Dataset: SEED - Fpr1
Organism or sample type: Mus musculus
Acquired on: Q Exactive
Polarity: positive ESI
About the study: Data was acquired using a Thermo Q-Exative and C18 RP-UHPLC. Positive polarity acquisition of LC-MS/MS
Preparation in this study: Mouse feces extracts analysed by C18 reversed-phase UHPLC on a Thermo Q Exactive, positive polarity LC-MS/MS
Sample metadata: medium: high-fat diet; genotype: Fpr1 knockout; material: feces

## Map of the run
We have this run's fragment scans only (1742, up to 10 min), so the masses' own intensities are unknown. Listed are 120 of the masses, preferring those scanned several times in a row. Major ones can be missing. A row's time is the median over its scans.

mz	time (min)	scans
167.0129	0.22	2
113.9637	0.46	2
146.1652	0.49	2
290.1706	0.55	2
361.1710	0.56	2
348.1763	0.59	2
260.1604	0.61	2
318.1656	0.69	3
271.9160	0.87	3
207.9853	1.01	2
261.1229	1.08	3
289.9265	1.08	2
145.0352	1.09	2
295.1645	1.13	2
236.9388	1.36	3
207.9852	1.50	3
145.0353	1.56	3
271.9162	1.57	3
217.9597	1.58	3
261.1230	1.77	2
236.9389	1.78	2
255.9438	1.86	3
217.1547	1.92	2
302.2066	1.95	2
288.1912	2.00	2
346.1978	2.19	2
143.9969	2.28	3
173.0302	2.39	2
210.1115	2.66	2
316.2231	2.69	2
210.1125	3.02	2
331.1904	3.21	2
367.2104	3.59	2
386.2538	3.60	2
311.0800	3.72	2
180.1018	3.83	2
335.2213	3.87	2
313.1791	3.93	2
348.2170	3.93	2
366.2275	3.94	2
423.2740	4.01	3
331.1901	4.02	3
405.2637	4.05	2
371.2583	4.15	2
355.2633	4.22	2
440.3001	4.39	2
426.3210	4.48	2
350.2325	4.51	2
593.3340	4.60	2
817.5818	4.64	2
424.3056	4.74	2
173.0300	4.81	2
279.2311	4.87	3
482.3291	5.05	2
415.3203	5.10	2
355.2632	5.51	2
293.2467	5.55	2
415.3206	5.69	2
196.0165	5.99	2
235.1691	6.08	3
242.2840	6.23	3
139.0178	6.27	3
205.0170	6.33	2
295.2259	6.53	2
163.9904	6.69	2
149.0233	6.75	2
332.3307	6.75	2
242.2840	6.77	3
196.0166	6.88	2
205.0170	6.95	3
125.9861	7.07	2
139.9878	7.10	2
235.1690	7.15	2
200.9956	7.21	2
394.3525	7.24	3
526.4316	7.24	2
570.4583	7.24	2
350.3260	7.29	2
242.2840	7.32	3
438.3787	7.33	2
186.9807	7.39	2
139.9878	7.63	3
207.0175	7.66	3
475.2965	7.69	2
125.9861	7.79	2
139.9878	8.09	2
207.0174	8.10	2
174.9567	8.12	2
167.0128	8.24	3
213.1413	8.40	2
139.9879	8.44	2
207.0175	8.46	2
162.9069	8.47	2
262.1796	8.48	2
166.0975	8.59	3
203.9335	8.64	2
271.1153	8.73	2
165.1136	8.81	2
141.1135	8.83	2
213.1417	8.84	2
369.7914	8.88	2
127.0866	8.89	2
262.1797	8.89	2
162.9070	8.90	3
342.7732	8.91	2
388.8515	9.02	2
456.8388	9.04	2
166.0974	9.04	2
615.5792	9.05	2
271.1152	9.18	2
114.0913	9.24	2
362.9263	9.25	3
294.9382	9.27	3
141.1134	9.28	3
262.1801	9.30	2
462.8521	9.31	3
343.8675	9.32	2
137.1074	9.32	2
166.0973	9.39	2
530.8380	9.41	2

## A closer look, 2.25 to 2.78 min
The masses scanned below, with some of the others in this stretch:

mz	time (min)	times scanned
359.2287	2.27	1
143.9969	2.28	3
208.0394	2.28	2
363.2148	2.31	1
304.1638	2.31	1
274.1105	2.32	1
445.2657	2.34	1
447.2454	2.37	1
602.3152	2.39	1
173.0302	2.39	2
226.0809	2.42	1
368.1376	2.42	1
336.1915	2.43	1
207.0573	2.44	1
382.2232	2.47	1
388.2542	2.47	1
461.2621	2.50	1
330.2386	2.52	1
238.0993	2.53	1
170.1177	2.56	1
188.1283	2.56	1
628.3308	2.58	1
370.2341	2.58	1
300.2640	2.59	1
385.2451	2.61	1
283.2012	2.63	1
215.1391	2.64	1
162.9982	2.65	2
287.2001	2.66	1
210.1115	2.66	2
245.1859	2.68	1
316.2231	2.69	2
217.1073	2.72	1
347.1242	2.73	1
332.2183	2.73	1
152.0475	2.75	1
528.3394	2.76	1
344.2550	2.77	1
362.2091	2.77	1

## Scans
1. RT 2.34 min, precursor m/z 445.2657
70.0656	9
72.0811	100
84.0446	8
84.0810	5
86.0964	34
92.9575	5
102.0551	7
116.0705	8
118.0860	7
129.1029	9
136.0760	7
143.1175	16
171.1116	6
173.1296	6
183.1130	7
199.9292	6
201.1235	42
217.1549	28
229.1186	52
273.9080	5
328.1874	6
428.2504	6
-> Ion C20H37N4O7+, likely [M+H]+ of C20H36N4O7; structure open. (p = 0.98).
Chance of each structure for C20H36N4O7 [M+H]+:
CC(C)C(N)C(=O)NC(CCC(=O)O)C(=O)NC(C(=O)NC(C(=O)O)C(C)C)C(C)C (in silico): 0.09
CC(C)C(NC(=O)C(NC(=O)C(NC(=O)C(N)CCC(=O)O)C(C)C)C(C)C)C(=O)O (in silico): 0.03
none of these: 0.88
Peak assignments:
70.0656 = C4H8N+
72.0811 = C4H10N+
84.0446 = C4H6NO+
84.0810 = C5H10N+
86.0964 = C5H12N+
102.0551 = C4H8NO2+
116.0705 = C5H10NO2+
118.0860 = C5H12NO2+
129.1029 = C6H13N2O+
136.0760 = C8H10NO+
143.1175 = C7H15N2O+
183.1130 = C9H15N2O2+
201.1235 = C9H17N2O3+
217.1549 = C10H21N2O3+
229.1186 = C10H17N2O4+
328.1874 = C15H26N3O5+

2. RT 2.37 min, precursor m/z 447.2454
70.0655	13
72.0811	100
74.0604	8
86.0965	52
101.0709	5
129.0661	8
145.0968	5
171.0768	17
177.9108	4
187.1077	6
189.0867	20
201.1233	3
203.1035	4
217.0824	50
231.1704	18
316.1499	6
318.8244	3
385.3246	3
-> Ion C19H35N4O8+, likely [M+H]+ of C19H34N4O8; structure open. (p = 0.98).
Peak assignments:
70.0655 = C4H8N+
72.0811 = C4H10N+
74.0604 = C3H8NO+
86.0965 = C5H12N+
101.0709 = C4H9N2O+
129.0661 = C5H9N2O2+
145.0968 = C6H13N2O2+
171.0768 = C7H11N2O3+
187.1077 = C8H15N2O3+
189.0867 = C7H13N2O4+
203.1035 = C8H15N2O4+
217.0824 = C8H13N2O5+
231.1704 = C11H23N2O3+
316.1499 = C13H22N3O6+

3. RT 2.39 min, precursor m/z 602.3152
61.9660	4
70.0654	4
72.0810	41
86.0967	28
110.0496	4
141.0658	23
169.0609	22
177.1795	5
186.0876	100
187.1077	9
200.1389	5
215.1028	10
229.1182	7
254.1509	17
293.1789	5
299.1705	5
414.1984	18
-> Ion C25H44N7O10+, likely [M+H]+ of C25H43N7O10; structure open. This scan alone may not settle the call. (p = 0.77).
Peak assignments:
70.0654 = C4H8N+
72.0810 = C4H10N+
86.0967 = C5H12N+
141.0658 = C6H9N2O2+
169.0609 = C7H9N2O3+
186.0876 = C7H12N3O3+
187.1077 = C8H15N2O3+
200.1389 = C9H18N3O2+
215.1028 = C9H15N2O4+
229.1182 = C10H17N2O4+
254.1509 = C12H20N3O3+
414.1984 = C17H28N5O7+

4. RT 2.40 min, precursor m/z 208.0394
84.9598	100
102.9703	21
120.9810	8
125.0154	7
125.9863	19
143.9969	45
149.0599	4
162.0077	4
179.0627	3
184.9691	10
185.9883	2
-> Probably not a sample metabolite as such: calcium adduct ion, CaC7H10N3O2+. (p = 0.80)

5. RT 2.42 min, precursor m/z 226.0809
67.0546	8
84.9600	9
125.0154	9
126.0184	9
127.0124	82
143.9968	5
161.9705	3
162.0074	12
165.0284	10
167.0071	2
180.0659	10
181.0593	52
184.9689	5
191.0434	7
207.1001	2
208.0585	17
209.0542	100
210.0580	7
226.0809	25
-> Neutral losses: NH3 to 209.0542, CH3NO to 181.0593. Small ions: 126.0184 C5H4NO3+, 67.0546 C5H7+. Formula: undetermined. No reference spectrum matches.

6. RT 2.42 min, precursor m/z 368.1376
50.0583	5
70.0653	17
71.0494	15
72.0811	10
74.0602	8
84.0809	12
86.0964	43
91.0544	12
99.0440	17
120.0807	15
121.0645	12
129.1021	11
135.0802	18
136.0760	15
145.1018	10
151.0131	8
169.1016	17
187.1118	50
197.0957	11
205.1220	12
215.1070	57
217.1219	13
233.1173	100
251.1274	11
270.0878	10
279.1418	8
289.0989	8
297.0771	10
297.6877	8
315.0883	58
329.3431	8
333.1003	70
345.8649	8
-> Neutral losses: H2O + NH3 to 333.1003. Small ions: 169.1016 C13H13+, 145.1018 C11H13+, 136.0760 C8H10NO+, 120.0807 C8H10N+, 99.0440 C5H7O2+, 91.0544 C7H7+, 86.0964 C5H12N+, 84.0809 C5H10N+, 74.0602 C3H8NO+, 72.0811 C4H10N+, 71.0494 C4H7O+, 70.0653 C4H8N+. Formula: undetermined. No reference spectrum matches.

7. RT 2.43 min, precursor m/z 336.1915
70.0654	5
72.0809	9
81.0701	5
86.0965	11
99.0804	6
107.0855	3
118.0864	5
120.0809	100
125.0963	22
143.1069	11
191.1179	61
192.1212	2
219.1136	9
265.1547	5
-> Tentatively Ala-Phe-Val, CC(N)C(=O)NC(Cc1ccccc1)C(=O)NC(C(=O)O)C(C)C or a related isomer (C17H25N3O4, [M+H]+). (p = 0.52).
Peak assignments:
70.0654 = C4H8N+
72.0809 = C4H10N+
81.0701 = C6H9+
86.0965 = C5H12N+
99.0804 = C6H11O+
118.0864 = C5H12NO2+
120.0809 = C8H10N+
125.0963 = C8H13O+
143.1069 = C8H15O2+
191.1179 = C11H15N2O+
219.1136 = C12H15N2O2+
265.1547 = C14H21N2O3+ loss of C3H5NO

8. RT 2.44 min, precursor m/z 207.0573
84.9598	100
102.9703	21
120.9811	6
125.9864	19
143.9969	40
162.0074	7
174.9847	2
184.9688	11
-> Probably not a sample metabolite as such: calcium adduct ion, CaC6H16N2OCl+. (p = 0.67)

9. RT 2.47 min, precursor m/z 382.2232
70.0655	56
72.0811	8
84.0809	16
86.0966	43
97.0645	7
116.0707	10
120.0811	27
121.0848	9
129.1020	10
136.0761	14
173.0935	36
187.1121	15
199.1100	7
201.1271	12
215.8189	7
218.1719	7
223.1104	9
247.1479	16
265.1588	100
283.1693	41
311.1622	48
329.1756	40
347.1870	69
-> Ion formula probably C20H32NO6+. This scan alone may not settle the call. (p = 0.87).
Peak assignments:
97.0645 = C6H9O+
187.1121 = C13H15O+
201.1271 = C14H17O+
247.1479 = C19H19+
265.1588 = C19H21O+
283.1693 = C19H23O2+
329.1756 = C20H25O4+ loss of 2 H2O + NH3
347.1870 = C20H27O5+ loss of H2O + NH3

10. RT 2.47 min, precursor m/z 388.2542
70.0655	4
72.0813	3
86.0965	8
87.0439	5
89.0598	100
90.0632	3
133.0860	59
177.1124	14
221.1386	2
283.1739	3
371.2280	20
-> Likely Octaethylene glycol, OCCOCCOCCOCCOCCOCCOCCOCCO (C16H34O9, [M+NH4]+). (p = 0.90). Likely class: Organooxygen compounds.
Chance of each structure for C16H34O9 [M+NH4]+:
Octaethylene glycol, OCCOCCOCCOCCOCCOCCOCCOCCO: 0.90
none of these: 0.10
Peak assignments:
87.0439 = C4H7O2+
89.0598 = C4H9O2+ (piece *CCOCCO)
133.0860 = C6H13O3+ (piece *CCOCCOCCO)
177.1124 = C8H17O4+ (piece *CCOCCOCCOCCO)
371.2280 = C16H35O9+ loss of NH3

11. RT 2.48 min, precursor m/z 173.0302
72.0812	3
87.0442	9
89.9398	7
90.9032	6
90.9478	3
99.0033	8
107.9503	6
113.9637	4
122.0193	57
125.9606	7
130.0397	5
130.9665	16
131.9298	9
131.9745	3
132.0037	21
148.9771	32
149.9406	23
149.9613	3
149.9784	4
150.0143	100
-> Reads as inorganic or metal-containing ion. (p = 0.80)

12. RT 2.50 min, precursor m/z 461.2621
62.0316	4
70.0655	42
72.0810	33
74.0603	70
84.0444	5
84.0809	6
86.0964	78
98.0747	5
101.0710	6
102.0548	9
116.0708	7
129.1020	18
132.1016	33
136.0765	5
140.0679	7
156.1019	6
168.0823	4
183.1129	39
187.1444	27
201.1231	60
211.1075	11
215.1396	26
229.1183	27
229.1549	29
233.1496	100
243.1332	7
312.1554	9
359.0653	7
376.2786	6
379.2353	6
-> Ion C20H37N4O8+, likely [M+H]+ of C20H36N4O8; structure open. (p = 0.98).
Chance of each structure for C20H36N4O8 [M+H]+:
CC(C)CC(NC(=O)C(NC(=O)C(NC(=O)C(N)CCC(=O)O)C(C)C)C(C)O)C(=O)O (in silico): 0.08
CCC(C)C(NC(=O)C(NC(=O)C(NC(=O)C(N)CCC(=O)O)C(C)C)C(C)O)C(=O)O (in silico): 0.03
none of these: 0.89
Peak assignments:
70.0655 = C4H8N+
72.0810 = C4H10N+
74.0603 = C3H8NO+
84.0444 = C4H6NO+
84.0809 = C5H10N+
86.0964 = C5H12N+
101.0710 = C4H9N2O+
102.0548 = C4H8NO2+
116.0708 = C5H10NO2+
129.1020 = C6H13N2O+
132.1016 = C6H14NO2+
136.0765 = C8H10NO+
156.1019 = C8H14NO2+
183.1129 = C9H15N2O2+
187.1444 = C9H19N2O2+
201.1231 = C9H17N2O3+
211.1075 = C10H15N2O3+
215.1396 = C10H19N2O3+
229.1183 = C10H17N2O4+
229.1549 = C11H21N2O3+
233.1496 = C10H21N2O4+
243.1332 = C11H19N2O4+
312.1554 = C14H22N3O5+
379.2353 = C19H31N4O4+

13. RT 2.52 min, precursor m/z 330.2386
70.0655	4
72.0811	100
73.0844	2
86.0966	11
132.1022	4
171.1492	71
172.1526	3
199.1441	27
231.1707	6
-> Ion C16H32N3O4+, likely [M+H]+ of C16H31N3O4; structure open. (p = 0.99).
Chance of each structure for C16H31N3O4 [M+H]+:
Val-Val-Leu, CC(C)CC(NC(=O)C(NC(=O)C(N)C(C)C)C(C)C)C(=O)O: 0.29
Val-Val-Ile, CCC(C)C(NC(=O)C(NC(=O)C(N)C(C)C)C(C)C)C(=O)O: 0.18
none of these: 0.53
Peak assignments:
72.0811 = C4H10N+
86.0966 = C5H12N+
132.1022 = C6H14NO2+
171.1492 = C9H19N2O+
199.1441 = C10H19N2O2+
231.1707 = C11H23N2O3+ loss of C5H9NO

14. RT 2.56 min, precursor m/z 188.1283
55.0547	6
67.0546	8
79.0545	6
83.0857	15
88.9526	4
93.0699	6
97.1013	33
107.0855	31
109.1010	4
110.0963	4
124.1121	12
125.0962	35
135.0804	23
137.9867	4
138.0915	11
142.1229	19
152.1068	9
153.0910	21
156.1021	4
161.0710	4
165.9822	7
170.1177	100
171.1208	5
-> Tentatively 9-amino-9-oxononanoic acid, NC(=O)CCCCCCCC(=O)O (C9H17NO3, [M+H]+). (p = 0.52). Likely class: Fatty Acyls.
Chance of each structure for C9H17NO3 [M+H]+:
9-amino-9-oxononanoic acid, NC(=O)CCCCCCCC(=O)O: 0.52
8-amino-7-oxononanoic acid, CC(N)C(=O)CCCCCC(=O)O: 0.07
8-amino-2-methyl-8-oxooctanoic acid, CC(CCCCCC(N)=O)C(=O)O: 0.05
none of these: 0.36
Peak assignments:
55.0547 = C4H7+
67.0546 = C5H7+
79.0545 = C6H7+
83.0857 = C6H11+
93.0699 = C7H9+
97.1013 = C7H13+ loss of C2H5NO3
107.0855 = C8H11+
109.1010 = C8H13+ loss of CH5NO3
124.1121 = C8H14N+ loss of CH2O2 + H2O
125.0962 = C8H13O+ loss of CH5NO2
135.0804 = C9H11O+ loss of 2 H2O + NH3
138.0915 = C8H12NO+
142.1229 = C8H16NO+ loss of CH2O2
152.1068 = C9H14NO+ loss of 2 H2O
153.0910 = C9H13O2+ loss of H2O + NH3
156.1021 = C8H14NO2+ loss of CH4O
170.1177 = C9H16NO2+ loss of H2O

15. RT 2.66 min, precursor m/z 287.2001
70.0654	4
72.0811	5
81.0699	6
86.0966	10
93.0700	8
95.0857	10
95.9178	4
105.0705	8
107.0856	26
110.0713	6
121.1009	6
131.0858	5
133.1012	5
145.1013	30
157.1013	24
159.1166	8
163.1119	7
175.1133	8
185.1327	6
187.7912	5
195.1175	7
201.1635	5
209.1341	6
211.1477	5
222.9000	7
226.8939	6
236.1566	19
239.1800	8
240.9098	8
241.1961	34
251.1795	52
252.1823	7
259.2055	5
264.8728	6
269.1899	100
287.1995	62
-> Precursor ion composition C19H27O2+; no structure assigned.
Peak assignments:
81.0699 = C6H9+
93.0700 = C7H9+
95.0857 = C7H11+
105.0705 = C8H9+
107.0856 = C8H11+
121.1009 = C9H13+
131.0858 = C10H11+
133.1012 = C10H13+
145.1013 = C11H13+
157.1013 = C12H13+
159.1166 = C12H15+
163.1119 = C11H15O+
185.1327 = C14H17+
201.1635 = C15H21+ loss of C4H6O2
211.1477 = C16H19+ loss of C3H8O2
236.1566 = C18H20+•
239.1800 = C18H23+ loss of CH4O2
241.1961 = C18H25+ loss of CH2O2
251.1795 = C19H23+ loss of 2 H2O
259.2055 = C18H27O+ loss of CO
269.1899 = C19H25O+ loss of H2O
287.1995 = precursor

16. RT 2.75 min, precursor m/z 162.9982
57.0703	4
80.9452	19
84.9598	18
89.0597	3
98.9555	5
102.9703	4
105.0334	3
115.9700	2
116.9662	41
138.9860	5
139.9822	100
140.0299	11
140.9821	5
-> Reads as inorganic or metal-containing ion. (p = 0.80)

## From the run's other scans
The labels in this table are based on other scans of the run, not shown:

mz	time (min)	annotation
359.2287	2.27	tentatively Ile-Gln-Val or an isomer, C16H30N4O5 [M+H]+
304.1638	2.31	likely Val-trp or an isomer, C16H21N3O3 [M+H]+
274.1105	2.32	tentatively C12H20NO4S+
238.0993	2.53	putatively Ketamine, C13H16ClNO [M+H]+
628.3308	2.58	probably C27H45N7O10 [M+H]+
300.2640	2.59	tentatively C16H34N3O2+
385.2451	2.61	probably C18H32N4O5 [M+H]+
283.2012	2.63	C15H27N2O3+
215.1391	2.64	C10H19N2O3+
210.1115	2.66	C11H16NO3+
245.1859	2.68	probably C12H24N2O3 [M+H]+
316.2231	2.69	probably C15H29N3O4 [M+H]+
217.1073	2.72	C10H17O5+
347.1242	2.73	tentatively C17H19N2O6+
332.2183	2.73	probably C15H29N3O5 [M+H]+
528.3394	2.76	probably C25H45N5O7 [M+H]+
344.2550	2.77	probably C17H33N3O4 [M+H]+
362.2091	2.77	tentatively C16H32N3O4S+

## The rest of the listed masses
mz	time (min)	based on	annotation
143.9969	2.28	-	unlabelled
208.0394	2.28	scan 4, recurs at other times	probably a calcium adduct ion (perhaps background, or a peak's tail)
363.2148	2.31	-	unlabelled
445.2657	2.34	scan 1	probably C20H36N4O7 [M+H]+
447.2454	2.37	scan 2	probably C19H34N4O8 [M+H]+
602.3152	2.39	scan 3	probably C25H43N7O10 [M+H]+
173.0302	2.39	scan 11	probably an inorganic or metal-containing ion
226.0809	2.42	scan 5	unlabelled
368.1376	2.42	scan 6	unlabelled
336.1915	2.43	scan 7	tentatively Ala-Phe-Val or an isomer, C17H25N3O4 [M+H]+
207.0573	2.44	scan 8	probably a calcium adduct ion
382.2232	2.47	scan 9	tentatively C20H32NO6+
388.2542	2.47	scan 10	likely Octaethylene glycol, C16H34O9 [M+NH4]+, usually a lab contaminant
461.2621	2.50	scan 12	probably C20H36N4O8 [M+H]+
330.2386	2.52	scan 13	probably C16H31N3O4 [M+H]+
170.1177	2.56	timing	probably [M+H-H2O]+ of the molecule that gives 188.1283 (tentatively 9-amino-9-oxononanoic acid)
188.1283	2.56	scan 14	tentatively 9-amino-9-oxononanoic acid, C9H17NO3 [M+H]+
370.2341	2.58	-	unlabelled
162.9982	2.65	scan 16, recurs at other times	probably an inorganic or metal-containing ion (perhaps background, or a peak's tail)
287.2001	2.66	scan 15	C19H27O2+
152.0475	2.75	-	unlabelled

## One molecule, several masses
- At 2.56 min, 2 masses probably come from one molecule, tentatively 9-amino-9-oxononanoic acid (C9H17NO3): 188.1283 [M+H]+ and 170.1177 [M+H-H2O]+.